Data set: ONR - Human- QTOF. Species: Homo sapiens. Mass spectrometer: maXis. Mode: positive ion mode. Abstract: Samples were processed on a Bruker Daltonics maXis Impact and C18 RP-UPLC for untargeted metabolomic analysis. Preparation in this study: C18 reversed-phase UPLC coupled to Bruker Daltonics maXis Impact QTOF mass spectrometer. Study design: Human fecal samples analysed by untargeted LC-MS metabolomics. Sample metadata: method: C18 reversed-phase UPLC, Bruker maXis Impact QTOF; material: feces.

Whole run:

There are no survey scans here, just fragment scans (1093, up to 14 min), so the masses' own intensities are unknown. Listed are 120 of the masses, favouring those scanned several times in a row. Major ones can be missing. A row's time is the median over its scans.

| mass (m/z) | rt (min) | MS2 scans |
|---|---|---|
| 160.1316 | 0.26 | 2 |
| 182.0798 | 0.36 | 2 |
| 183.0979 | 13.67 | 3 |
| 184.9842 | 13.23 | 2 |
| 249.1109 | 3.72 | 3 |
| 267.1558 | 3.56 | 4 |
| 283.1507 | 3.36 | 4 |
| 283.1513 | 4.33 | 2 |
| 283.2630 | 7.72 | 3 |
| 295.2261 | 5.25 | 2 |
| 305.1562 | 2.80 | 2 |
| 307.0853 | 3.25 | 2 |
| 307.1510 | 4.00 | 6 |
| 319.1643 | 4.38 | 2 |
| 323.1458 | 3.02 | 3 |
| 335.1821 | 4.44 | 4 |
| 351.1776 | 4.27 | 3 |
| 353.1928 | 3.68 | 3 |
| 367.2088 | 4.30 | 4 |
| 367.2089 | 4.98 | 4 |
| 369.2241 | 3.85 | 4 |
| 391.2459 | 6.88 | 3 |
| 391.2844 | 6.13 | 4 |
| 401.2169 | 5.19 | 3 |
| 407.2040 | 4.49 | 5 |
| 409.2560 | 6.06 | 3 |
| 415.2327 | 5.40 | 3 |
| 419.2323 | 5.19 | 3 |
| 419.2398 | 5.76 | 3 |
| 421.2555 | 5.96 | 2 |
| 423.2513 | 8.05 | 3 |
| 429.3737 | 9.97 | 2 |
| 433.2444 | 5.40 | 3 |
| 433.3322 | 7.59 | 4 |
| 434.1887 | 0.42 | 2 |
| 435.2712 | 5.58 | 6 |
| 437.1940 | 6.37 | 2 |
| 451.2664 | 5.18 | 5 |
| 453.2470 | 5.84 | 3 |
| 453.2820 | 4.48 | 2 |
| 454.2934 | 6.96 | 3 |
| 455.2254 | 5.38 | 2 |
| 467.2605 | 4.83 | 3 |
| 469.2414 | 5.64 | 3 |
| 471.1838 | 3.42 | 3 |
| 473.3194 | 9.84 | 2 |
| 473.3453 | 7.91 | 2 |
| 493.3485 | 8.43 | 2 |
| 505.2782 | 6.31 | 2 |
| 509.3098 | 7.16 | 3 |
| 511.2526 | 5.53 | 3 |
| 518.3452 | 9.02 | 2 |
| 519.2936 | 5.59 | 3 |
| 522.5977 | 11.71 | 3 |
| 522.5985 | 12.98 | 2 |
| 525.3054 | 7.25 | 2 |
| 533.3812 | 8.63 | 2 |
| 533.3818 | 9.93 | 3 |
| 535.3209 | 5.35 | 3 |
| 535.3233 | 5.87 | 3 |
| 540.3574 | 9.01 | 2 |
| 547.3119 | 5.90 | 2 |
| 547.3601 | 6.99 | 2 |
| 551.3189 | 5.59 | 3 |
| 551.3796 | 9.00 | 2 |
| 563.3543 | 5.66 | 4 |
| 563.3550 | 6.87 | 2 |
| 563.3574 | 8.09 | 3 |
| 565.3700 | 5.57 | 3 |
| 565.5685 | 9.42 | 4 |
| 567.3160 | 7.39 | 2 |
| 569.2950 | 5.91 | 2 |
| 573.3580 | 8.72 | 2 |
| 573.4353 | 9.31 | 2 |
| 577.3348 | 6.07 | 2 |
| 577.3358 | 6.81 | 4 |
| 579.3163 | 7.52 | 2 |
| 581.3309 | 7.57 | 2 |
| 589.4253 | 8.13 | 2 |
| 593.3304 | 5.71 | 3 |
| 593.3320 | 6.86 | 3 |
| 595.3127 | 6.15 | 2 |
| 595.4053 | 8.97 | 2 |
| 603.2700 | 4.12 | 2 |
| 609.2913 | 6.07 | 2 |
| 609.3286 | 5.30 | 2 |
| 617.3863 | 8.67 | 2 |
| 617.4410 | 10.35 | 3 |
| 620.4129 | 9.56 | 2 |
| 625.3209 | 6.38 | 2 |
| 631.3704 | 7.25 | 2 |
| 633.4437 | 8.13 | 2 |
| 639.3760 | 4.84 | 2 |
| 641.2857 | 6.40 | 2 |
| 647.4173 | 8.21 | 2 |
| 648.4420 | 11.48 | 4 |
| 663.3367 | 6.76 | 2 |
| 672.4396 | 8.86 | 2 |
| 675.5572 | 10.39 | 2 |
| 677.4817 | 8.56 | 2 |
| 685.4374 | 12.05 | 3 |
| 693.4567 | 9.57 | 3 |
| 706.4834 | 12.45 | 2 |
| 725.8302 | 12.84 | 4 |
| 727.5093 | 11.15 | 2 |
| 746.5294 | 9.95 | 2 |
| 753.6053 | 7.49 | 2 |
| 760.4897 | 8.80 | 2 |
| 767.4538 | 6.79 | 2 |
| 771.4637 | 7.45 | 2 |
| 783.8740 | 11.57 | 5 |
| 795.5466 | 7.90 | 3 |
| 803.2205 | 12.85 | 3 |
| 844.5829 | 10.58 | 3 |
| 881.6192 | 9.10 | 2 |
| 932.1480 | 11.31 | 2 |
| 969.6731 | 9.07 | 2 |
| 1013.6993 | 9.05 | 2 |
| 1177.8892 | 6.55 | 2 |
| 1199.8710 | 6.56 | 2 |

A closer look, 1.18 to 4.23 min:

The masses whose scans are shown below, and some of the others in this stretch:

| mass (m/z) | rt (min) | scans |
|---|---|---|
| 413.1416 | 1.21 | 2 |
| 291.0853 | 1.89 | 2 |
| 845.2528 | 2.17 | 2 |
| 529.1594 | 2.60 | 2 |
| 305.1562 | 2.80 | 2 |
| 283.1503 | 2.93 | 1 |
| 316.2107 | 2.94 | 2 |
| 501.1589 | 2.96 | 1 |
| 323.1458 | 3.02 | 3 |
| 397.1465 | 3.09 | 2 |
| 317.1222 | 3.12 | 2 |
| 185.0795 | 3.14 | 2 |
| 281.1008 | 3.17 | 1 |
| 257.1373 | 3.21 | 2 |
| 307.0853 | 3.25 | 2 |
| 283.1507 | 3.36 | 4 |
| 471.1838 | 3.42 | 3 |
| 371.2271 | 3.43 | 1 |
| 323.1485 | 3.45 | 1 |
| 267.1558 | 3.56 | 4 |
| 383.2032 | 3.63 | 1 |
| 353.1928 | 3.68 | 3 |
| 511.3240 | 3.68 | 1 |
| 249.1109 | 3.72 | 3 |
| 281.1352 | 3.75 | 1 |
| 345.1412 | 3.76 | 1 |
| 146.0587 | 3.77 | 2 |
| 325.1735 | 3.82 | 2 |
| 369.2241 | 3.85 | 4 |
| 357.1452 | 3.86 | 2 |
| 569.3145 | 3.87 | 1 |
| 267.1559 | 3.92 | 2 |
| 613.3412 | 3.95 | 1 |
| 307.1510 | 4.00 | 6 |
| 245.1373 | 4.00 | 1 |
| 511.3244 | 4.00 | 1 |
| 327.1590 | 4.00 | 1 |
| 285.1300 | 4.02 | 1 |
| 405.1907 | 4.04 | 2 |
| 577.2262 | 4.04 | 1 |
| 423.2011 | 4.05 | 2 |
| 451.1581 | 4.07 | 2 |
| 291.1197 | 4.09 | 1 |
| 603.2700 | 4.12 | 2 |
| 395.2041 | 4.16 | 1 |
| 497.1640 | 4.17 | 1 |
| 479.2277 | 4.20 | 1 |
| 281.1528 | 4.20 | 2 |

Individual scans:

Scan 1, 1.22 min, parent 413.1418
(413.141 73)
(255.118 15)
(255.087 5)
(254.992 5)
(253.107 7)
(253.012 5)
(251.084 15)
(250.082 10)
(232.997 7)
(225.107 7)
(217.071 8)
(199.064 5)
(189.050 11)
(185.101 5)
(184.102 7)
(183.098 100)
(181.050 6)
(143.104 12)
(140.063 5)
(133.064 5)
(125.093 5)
Tentatively COc1cc(CC(O)CO)cc(OC)c1OC1OC(CO)C(O)C(O)C1O or a related isomer (C17H26O10, [M+Na]+). This scan alone may not settle the call.
Peak assignments: 413.141: C17H26NaO10+ precursor | 253.107: C13H17O5+ loss of C4H9NaO5 | 225.107: C10H18NaO4+ loss of C7H8O6 | 217.071: C9H13O6+ loss of C8H13NaO4 | 189.050: C9H10NaO3+ | 183.098: C8H16NaO3+ | 143.104: C8H15O2+ | 133.064: C9H9O+ | 125.093: C6H14NaO+

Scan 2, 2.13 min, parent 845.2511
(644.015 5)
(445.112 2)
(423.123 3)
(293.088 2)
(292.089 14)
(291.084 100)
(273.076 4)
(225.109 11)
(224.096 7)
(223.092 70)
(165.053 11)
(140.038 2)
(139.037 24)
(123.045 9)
Ion formula probably C40H45O20+. Likely class: Flavonoids.
Peak assignments: 291.084: C15H15O6+ | 225.109: C12H17O4+ | 165.053: C9H9O3+ | 139.037: C7H7O3+

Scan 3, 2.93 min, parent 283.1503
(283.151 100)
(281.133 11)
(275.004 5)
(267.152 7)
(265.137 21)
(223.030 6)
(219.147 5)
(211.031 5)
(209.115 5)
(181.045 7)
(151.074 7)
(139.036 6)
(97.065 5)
Ion formula probably C13H24NaO5+. This scan alone may not settle the call.
Peak assignments: 283.151: C13H24NaO5+ precursor | 265.137: C13H22NaO4+ loss of H2O | 181.045: C7H10NaO4+ loss of C6H14O | 151.074: C9H11O2+ | 139.036: C5H8NaO3+ loss of C8H16O2 | 97.065: C6H9O+ loss of C7H15NaO4

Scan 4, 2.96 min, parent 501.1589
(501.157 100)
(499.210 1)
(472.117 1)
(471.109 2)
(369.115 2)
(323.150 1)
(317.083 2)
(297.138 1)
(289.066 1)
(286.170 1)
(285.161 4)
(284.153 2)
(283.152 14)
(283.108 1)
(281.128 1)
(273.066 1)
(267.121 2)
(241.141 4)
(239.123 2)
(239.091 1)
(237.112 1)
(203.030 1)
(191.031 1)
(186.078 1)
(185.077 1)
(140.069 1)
C20H30NaO13+; most likely C20H30O13 as [M+Na]+. No structure assigned. This scan alone may not settle the call.
Peak assignments: 501.157: C20H30NaO13+ precursor | 471.109: C18H24NaO13+ loss of C2H6 | 289.066: C13H14NaO6+ | 267.121: C14H19O5+ | 239.123: C11H20NaO4+ | 239.091: C12H15O5+ | 237.112: C13H17O4+ | 185.077: C7H14NaO4+

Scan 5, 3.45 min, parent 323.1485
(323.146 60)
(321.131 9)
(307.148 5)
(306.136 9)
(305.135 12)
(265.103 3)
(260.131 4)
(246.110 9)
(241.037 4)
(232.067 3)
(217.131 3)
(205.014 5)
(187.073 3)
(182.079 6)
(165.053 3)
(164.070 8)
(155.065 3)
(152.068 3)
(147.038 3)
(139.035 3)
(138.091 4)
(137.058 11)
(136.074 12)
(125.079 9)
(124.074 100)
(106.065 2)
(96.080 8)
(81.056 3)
Ion formula probably C15H24NaO6+. This scan alone may not settle the call. Much of the strong signal is not assigned to this ion.

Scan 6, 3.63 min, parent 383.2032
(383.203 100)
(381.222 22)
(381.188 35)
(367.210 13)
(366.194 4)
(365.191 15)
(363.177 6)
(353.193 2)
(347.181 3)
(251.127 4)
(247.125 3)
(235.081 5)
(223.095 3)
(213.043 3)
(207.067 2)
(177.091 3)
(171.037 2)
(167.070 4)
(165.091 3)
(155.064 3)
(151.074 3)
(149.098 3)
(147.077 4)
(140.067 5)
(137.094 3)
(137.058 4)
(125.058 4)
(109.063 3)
Losses from the precursor: H2O to 365.191. Fragments with one fitting formula: 171.037 C6H7N2O4+.

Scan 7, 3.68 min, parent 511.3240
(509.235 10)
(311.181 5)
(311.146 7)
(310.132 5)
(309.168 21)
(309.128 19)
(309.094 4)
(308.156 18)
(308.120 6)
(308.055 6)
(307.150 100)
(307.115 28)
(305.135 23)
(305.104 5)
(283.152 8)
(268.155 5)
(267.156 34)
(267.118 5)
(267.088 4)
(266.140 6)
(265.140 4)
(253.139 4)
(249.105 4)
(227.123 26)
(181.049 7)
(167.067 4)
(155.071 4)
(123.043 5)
Ion formula C26H48NaO8+; adduct and structure open. This scan alone may not settle the call.
Peak assignments: 311.146: C14H24NaO6+ | 309.168: C15H26NaO5+ | 309.128: C14H22NaO6+ | 307.150: C15H24NaO5+ | 227.123: C10H20NaO4+ | 181.049: C9H9O4+ | 123.043: C7H7O2+

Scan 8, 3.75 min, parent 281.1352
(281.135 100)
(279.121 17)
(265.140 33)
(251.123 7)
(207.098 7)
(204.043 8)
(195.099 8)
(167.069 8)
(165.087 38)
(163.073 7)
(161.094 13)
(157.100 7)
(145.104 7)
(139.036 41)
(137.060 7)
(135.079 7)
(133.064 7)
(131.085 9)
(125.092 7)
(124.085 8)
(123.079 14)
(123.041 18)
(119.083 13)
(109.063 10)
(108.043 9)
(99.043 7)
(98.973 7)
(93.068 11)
Losses from the precursor: CH2O to 251.123, C6H10O5 to 119.083. Fragments with one fitting formula: 131.085 C10H11+.

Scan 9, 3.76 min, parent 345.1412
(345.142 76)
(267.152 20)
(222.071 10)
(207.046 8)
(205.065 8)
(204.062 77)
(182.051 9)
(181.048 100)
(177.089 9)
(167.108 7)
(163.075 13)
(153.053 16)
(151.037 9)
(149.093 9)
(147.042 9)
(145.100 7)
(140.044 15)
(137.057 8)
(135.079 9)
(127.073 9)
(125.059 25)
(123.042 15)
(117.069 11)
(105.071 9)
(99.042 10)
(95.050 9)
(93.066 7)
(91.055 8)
Formula candidates: C10H25N4O7S+ 0.15. Fragments with one fitting formula: 145.100 C11H13+, 117.069 C9H9+, 95.050 C6H7O+.

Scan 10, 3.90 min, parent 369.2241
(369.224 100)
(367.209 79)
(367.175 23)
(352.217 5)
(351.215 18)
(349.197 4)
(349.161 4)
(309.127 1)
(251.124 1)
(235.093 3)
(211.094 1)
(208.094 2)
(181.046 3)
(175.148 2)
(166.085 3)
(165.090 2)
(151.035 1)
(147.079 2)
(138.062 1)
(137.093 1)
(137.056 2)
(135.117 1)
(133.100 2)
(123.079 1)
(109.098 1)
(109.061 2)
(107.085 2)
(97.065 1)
C18H34NaO6+; most likely C18H34O6 as [M+Na]+. No structure assigned.

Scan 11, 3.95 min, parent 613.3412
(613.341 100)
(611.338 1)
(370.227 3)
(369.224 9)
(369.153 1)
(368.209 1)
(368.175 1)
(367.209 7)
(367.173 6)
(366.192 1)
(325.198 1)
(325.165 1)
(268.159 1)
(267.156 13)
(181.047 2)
Ion formula C26H54NaO14+; adduct and structure open. Another ion of the same compound would help confirm this.

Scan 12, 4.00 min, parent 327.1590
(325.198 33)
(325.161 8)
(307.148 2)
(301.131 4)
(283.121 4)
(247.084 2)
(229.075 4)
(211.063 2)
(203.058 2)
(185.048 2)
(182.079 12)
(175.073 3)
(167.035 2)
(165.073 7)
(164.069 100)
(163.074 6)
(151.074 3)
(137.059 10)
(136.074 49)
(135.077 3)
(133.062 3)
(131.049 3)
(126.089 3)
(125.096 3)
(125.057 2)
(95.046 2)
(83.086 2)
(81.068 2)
Ion formula C20H23O4+; adduct and structure open. Much of the strong signal is not assigned to this ion.

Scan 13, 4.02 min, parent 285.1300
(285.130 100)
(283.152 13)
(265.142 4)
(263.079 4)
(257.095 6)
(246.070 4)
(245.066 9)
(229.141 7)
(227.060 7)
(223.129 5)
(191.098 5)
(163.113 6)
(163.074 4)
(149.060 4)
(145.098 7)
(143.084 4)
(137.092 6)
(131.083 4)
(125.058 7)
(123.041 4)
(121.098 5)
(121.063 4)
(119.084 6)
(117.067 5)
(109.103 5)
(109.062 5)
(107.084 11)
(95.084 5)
Ion formula C12H22NaO6+; adduct and structure open. Another ion of the same compound would help confirm this.
Peak assignments: 285.130: C12H22NaO6+ precursor | 223.129: C11H20NaO3+ loss of CH2O3 | 163.074: C10H11O2+ | 143.084: C11H11+ | 137.092: C7H14NaO+ loss of C5H8O5 | 125.058: C7H9O2+ | 123.041: C5H8NaO2+ loss of C7H14O4 | 119.084: C9H11+ | 109.062: C5H10NaO+ loss of C7H12O5 | 95.084: C7H11+ loss of C5H11NaO6

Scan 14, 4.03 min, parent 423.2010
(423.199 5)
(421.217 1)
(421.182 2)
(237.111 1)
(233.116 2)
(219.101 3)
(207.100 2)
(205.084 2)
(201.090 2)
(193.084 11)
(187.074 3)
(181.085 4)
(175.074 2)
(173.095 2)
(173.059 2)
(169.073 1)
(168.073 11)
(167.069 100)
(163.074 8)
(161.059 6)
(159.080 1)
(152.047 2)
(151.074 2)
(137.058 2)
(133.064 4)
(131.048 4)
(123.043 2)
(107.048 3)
[M+H]+ of C22H30O8; best candidate, uncertain: 5,5'-Dimethoxysecoisolariciresinol, COc1cc(CC(CO)C(CO)Cc2cc(OC)c(O)c(OC)c2)cc(OC)c1O. Likely class: Dibenzylbutane lignans.
Possible structures for C22H30O8 [M+H]+ (probability): 5,5'-Dimethoxysecoisolariciresinol, COc1cc(CC(CO)C(CO)Cc2cc(OC)c(O)c(OC)c2)cc(OC)c1O 55% | COc1cc(CC(O)C(O)CC(O)CCc2cc(OC)c(O)c(OC)c2)ccc1O 4% | something else 41%
Peak assignments: 423.199: C22H31O8+ precursor | 193.084: C11H13O3+ | 167.069: C9H11O3+ | 163.074: C10H11O2+ | 161.059: C10H9O2+

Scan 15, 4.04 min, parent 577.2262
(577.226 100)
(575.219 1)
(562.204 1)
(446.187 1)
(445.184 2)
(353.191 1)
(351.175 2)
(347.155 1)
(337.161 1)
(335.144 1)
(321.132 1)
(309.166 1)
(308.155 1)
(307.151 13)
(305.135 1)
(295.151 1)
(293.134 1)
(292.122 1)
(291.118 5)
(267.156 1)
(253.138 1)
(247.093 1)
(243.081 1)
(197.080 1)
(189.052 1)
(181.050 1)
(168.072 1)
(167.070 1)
C27H38NaO12+; most likely C27H38O12 as [M+Na]+. No structure assigned.
Possible structures for C27H38O12 [M+Na]+ (probability): Ssioriside, COc1cc(CC(CO)C(COC2OCC(O)C(O)C2O)Cc2cc(OC)c(O)c(OC)c2)cc(OC)c1O 16% | something else 84%
Peak assignments: 577.226: C27H38NaO12+ precursor | 321.132: C17H21O6+ | 253.138: C12H22NaO4+ | 197.080: C10H13O4+ | 167.070: C9H11O3+

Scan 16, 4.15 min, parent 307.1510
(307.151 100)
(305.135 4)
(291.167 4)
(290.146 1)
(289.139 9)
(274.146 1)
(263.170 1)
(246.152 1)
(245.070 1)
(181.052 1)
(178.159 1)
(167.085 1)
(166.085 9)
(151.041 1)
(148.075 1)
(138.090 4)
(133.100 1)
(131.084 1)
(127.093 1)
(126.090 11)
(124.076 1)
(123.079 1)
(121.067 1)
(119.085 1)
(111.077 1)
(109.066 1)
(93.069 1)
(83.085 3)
Ion formula probably C15H24NaO5+. This scan alone may not settle the call.

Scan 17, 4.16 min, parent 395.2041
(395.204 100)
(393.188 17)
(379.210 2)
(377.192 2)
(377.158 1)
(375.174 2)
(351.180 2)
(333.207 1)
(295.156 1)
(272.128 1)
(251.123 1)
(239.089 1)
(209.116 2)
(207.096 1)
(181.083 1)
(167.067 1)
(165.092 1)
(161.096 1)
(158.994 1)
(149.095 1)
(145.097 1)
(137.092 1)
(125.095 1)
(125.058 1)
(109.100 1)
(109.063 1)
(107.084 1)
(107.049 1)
Ion formula C19H32NaO7+; adduct and structure open. Another ion of the same compound would help confirm this.

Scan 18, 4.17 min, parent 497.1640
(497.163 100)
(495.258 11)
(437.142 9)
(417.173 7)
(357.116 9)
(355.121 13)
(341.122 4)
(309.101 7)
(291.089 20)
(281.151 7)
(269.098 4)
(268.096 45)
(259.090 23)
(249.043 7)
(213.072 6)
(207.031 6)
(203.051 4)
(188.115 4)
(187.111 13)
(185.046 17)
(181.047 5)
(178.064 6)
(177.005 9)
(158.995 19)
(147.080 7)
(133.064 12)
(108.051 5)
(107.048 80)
C21H30NaO12+; most likely C21H30O12 as [M+Na]+. No structure assigned. This scan alone may not settle the call.
Peak assignments: 497.163: C21H30NaO12+ precursor | 341.122: C16H21O8+ loss of C5H9NaO4 | 291.089: C8H19O11+ | 259.090: C13H16NaO4+ | 203.051: C6H12NaO6+ | 187.111: C13H15O+ | 147.080: C10H11O+ | 133.064: C9H9O+ | 107.048: C7H7O+

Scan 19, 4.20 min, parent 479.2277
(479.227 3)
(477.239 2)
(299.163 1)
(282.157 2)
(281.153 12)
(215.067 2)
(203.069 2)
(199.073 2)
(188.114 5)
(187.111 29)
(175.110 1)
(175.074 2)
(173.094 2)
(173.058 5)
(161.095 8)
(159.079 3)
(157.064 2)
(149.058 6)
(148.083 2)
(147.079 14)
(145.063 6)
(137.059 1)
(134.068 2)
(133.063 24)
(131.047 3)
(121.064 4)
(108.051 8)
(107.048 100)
Tentatively OCC1OC(OC(CCc2ccc(O)cc2)CC(O)CCc2ccc(O)cc2)C(O)C(O)C1O or a related isomer (C25H34O9, [M+H]+).
Peak assignments: 479.227: C25H35O9+ precursor | 281.153: C19H21O2+ loss of C6H14O7 | 187.111: C13H15O+ | 173.058: C11H9O2+ | 161.095: C11H13O+ | 149.058: C9H9O2+ | 147.079: C10H11O+ | 145.063: C10H9O+ | 133.063: C9H9O+ | 121.064: C8H9O+ | 107.048: C7H7O+

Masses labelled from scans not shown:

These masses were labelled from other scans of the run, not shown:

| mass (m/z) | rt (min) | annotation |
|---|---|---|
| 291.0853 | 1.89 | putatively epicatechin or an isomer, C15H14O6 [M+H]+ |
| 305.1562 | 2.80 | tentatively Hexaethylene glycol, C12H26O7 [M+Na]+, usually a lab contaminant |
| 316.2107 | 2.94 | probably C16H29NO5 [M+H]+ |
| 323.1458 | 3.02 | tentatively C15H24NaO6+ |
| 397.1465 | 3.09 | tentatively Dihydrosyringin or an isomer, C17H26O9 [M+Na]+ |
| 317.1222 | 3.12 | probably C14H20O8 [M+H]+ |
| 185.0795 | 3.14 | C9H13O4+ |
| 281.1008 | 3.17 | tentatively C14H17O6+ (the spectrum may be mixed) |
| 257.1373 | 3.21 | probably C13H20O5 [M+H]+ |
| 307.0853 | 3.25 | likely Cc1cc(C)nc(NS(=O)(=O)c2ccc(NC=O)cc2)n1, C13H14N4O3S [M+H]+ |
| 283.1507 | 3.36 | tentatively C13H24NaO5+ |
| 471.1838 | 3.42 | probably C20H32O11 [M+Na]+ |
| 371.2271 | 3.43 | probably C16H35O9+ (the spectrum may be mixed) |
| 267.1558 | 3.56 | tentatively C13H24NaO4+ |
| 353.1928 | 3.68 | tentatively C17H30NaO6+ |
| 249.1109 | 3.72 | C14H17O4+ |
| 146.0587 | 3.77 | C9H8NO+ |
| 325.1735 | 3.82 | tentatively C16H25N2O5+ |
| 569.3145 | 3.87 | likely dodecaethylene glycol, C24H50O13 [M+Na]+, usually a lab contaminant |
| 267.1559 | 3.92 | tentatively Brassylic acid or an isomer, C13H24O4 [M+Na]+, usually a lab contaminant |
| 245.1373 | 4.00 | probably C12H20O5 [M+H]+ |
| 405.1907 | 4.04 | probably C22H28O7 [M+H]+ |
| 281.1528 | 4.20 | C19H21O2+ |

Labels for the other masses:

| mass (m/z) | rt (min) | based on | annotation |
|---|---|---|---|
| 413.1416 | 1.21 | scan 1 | tentatively COc1cc(CC(O)CO)cc(OC)c1OC1OC(CO)C(O)C(O)C1O or an isomer, C17H26O10 [M+Na]+ |
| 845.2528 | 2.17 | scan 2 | tentatively C40H45O20+ |
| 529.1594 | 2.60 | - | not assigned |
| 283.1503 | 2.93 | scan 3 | tentatively C13H24NaO5+ |
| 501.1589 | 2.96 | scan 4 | probably C20H30O13 [M+Na]+ |
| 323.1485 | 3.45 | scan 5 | tentatively C15H24NaO6+ (the spectrum may be mixed) |
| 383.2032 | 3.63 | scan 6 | not assigned |
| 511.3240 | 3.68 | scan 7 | probably C26H48NaO8+ |
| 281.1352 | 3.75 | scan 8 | not assigned |
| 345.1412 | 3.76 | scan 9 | not assigned |
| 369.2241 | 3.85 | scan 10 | probably C18H34O6 [M+Na]+ |
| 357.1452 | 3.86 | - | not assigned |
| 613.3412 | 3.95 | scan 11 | probably C26H54NaO14+ |
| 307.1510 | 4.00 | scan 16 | tentatively C15H24NaO5+ |
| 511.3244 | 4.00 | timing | probably [2M+Na]+ of the molecule that gives 267.1559 (tentatively Brassylic acid or an isomer), usually a lab contaminant |
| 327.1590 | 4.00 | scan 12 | probably C20H23O4+ (the spectrum may be mixed) |
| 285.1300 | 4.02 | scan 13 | probably C12H22NaO6+ |
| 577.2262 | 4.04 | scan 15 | probably C27H38O12 [M+Na]+ |
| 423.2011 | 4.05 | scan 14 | tentatively 5,5'-Dimethoxysecoisolariciresinol, C22H30O8 [M+H]+ |
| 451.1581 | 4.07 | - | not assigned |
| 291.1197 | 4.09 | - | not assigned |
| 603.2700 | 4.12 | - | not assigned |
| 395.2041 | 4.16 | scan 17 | probably C19H32NaO7+ |
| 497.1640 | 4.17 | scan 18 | probably C21H30O12 [M+Na]+ |
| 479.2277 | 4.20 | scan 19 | tentatively OCC1OC(OC(CCc2ccc(O)cc2)CC(O)CCc2ccc(O)cc2)C(O)C(O)C1O or an isomer, C25H34O9 [M+H]+ |

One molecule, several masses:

- At 3.92 min, 2 masses probably come from one molecule, tentatively Brassylic acid or an isomer (C13H24O4), usually a lab contaminant: 267.1559 [M+Na]+ and 511.3244 [2M+Na]+.